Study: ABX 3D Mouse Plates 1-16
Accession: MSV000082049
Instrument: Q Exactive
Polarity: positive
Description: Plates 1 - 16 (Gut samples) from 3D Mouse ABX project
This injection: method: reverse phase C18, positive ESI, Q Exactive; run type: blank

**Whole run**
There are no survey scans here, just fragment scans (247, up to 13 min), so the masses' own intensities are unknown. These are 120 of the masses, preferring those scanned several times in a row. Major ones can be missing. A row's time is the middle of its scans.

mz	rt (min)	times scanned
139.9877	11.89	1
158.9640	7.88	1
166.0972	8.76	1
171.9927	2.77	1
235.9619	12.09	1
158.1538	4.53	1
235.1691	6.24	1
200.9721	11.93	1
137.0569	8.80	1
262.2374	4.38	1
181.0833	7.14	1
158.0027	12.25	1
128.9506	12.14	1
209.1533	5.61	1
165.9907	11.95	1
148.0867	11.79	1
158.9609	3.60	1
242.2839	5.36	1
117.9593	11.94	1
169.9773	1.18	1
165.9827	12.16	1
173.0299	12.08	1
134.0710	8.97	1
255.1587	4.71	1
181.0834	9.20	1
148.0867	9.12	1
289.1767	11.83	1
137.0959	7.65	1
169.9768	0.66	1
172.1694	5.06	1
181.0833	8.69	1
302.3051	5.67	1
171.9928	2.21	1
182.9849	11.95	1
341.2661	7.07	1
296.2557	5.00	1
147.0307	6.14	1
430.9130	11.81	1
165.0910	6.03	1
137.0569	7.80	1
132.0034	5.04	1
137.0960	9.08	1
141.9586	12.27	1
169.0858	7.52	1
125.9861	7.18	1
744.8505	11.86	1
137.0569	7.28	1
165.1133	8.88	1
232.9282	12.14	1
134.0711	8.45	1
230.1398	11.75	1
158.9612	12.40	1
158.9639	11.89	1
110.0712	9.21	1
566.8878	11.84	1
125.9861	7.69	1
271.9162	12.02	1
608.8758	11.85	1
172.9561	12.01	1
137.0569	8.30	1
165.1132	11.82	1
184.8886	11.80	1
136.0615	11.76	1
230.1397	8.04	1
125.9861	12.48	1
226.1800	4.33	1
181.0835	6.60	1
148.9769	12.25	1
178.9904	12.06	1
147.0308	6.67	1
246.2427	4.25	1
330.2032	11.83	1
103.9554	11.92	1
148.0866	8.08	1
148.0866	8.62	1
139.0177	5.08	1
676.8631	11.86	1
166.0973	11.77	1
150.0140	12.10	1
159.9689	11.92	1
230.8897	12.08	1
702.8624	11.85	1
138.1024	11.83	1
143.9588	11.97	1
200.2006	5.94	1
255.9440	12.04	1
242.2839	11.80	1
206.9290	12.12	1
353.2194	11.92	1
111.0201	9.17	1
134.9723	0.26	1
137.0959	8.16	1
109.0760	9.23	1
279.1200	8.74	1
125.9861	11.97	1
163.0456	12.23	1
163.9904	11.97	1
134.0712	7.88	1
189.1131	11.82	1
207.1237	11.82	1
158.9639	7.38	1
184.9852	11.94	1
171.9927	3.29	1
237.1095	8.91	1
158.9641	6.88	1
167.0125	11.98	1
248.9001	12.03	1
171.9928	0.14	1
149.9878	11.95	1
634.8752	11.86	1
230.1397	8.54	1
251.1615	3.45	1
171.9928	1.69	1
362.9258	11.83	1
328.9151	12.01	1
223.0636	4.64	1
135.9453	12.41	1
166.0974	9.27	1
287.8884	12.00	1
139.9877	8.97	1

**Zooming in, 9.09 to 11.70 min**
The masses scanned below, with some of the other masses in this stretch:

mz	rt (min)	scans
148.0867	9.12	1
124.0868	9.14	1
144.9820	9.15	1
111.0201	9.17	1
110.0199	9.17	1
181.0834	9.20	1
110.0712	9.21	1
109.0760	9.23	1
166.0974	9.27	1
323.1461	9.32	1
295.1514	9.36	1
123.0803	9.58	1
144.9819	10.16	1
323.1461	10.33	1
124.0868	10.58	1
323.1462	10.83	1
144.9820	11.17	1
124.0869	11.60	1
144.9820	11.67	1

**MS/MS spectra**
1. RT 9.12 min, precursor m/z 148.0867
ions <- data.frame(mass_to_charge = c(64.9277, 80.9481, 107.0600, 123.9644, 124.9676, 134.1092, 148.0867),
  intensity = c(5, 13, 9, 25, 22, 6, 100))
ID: Ion formula probably C8H10N3+.

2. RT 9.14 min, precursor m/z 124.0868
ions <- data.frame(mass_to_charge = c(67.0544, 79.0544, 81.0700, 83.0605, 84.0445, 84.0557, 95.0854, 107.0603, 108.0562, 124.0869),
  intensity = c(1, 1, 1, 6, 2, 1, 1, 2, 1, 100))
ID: Composition C6H10N3+; not identified further. (p = 1.00).
Peaks: 67.0544 C5H7+; 83.0605 C4H7N2+; 84.0557 C3H6N3+; 107.0603 C6H7N2+; 108.0562 C5H6N3+; 124.0869 precursor

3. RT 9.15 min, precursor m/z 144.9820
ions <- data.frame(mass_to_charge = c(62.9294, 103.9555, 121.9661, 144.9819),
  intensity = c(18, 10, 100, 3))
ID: Likely inorganic or metal-containing ion. (p = 0.80)

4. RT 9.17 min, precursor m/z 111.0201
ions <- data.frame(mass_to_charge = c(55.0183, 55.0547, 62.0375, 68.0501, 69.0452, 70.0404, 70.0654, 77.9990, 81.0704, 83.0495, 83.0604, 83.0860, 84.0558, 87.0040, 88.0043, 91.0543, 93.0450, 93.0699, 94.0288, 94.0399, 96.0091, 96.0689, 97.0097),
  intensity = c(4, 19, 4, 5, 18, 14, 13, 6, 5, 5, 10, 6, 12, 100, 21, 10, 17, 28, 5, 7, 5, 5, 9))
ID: No confident formula. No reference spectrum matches.

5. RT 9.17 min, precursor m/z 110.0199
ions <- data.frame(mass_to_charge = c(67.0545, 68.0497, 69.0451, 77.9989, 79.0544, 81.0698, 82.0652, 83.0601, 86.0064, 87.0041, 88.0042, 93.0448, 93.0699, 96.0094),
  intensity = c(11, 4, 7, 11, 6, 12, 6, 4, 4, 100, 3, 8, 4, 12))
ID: No confident formula. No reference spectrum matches.

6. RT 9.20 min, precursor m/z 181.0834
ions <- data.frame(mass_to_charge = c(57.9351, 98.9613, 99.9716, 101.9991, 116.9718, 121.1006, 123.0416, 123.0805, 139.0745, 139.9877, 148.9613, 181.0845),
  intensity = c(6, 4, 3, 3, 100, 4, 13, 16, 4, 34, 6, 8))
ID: Ion formula probably C8H14NaO3+. This spectrum alone may not be enough to confirm it. Some main peaks are unassigned, so the spectrum may be mixed.

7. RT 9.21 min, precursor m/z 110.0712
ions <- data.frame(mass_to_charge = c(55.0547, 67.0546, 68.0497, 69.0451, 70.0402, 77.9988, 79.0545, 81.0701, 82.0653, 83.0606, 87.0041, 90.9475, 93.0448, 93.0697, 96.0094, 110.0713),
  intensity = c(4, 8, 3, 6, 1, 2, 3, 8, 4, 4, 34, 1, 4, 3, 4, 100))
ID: Ion C5H8N3+, likely [M+H]+ of C5H7N3; structure open.

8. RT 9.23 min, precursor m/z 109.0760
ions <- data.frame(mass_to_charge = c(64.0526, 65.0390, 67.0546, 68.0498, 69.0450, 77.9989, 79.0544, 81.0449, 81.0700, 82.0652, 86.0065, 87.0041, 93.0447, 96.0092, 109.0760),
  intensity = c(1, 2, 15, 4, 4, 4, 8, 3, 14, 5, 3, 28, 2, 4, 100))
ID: Ion C6H9N2+, likely [M+H]+ of C6H8N2; structure open.

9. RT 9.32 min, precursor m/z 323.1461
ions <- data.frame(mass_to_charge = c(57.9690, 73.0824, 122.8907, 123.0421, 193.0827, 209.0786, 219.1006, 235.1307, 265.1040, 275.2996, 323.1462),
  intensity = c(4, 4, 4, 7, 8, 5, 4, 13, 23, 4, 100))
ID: Ion formula probably C15H24NaO6+. This spectrum alone may not be enough to confirm it. (p = 0.74).
Peaks: 123.0421 C5H8NaO2+; 209.0786 C9H14NaO4+; 235.1307 C12H20NaO3+; 265.1040 C12H18NaO5+; 323.1462 precursor

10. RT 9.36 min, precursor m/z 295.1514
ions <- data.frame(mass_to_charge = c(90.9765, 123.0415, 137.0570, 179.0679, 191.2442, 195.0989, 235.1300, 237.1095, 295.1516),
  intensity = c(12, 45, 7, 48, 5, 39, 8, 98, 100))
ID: Ion C14H24NaO5+, likely [M+Na]+ of C14H24O5; structure open. (p = 0.82).
Peaks: 123.0415 C5H8NaO2+; 137.0570 C6H10NaO2+; 179.0679 C8H12NaO3+; 195.0989 C9H16NaO3+; 235.1300 C12H20NaO3+; 237.1095 C11H18NaO4+; 295.1516 precursor
Candidates for C14H24O5 [M+Na]+, with the chance of each: CC(CC1COC(C)(C)O1)C1OC(C)(C)OC1C=O, p=0.05; CC=CC1OC(C)(C)OC1C(O)C1COC(C)(C)O1, p=0.05; none of these, p=0.90

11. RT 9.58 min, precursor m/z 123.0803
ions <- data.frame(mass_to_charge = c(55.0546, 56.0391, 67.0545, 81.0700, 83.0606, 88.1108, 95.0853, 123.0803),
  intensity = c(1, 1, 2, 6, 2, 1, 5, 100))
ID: Ion C8H11O+, likely [M+H]+ of C8H10O; structure open. (p = 0.93).
Peaks: 55.0546 C4H7+; 67.0545 C5H7+; 81.0700 C6H9+; 95.0853 C7H11+; 123.0803 precursor
Candidates for C8H10O [M+H]+, with the chance of each: 4-Ethylphenol, CCc1ccc(O)cc1, p=0.17; 2-Phenylethanol, OCCc1ccccc1, p=0.04; 2-Ethylphenol, CCc1ccccc1O, p=0.03; 2-Methylbenzyl alcohol, Cc1ccccc1CO, p=0.03; none of these, p=0.73

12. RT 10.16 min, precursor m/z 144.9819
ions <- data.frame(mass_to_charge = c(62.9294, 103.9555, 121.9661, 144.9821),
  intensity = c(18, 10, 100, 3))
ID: Likely inorganic or metal-containing ion. (p = 0.80)

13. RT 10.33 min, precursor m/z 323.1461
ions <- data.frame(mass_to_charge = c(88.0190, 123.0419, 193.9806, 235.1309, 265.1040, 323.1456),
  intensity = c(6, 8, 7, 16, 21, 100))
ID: Ion formula probably C15H24NaO6+. (p = 0.82).
Peaks: 123.0419 C5H8NaO2+; 235.1309 C12H20NaO3+; 265.1040 C12H18NaO5+; 323.1456 precursor

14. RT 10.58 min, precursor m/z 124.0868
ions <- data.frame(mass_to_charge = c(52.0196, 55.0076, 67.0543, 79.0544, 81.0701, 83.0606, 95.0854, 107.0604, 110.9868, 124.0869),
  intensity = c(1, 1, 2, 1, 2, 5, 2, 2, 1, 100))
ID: Composition C6H10N3+; not identified further.

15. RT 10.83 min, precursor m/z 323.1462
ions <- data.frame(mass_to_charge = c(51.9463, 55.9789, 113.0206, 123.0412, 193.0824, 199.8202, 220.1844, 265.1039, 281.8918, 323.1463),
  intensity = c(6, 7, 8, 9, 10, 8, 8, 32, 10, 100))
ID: Ion formula probably C15H24NaO6+.

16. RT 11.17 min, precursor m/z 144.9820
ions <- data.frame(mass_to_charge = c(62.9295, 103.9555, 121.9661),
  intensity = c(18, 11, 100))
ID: Likely inorganic or metal-containing ion. (p = 0.80)

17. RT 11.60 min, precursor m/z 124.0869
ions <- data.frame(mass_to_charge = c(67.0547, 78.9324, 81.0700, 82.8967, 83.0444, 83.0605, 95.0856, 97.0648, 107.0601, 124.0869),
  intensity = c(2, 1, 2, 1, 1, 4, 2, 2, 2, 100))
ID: Composition C6H10N3+; not identified further.

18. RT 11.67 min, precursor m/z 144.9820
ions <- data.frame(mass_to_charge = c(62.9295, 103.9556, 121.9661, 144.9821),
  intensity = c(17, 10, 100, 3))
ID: Likely inorganic or metal-containing ion. (p = 0.80)

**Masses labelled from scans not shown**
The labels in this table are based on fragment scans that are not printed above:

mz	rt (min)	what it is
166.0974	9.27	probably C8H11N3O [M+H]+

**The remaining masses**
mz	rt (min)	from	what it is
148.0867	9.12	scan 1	tentatively C8H10N3+
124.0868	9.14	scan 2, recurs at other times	C6H10N3+ (perhaps background, or a peak's tail)
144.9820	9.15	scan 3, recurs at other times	probably an inorganic or metal-containing ion (perhaps background, or a peak's tail)
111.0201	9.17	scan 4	unknown
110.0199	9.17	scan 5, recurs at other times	unknown (perhaps background, or a peak's tail)
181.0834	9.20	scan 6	tentatively C8H14NaO3+ (the spectrum may be mixed)
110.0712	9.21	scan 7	probably C5H7N3 [M+H]+
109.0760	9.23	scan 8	probably C6H8N2 [M+H]+
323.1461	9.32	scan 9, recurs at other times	tentatively C15H24NaO6+ (perhaps background, or a peak's tail)
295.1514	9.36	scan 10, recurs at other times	probably C14H24O5 [M+Na]+ (perhaps background, or a peak's tail)
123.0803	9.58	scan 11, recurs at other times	probably C8H10O [M+H]+ (perhaps background, or a peak's tail)
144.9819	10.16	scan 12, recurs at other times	probably an inorganic or metal-containing ion (perhaps background, or a peak's tail)
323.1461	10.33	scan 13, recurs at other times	tentatively C15H24NaO6+ (perhaps background, or a peak's tail)
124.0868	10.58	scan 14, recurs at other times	probably C6H10N3+ (perhaps background, or a peak's tail)
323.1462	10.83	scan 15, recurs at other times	tentatively C15H24NaO6+ (perhaps background, or a peak's tail)
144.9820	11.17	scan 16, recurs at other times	probably an inorganic or metal-containing ion (perhaps background, or a peak's tail)
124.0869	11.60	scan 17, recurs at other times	probably C6H10N3+ (perhaps background, or a peak's tail)
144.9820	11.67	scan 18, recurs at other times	probably an inorganic or metal-containing ion (perhaps background, or a peak's tail)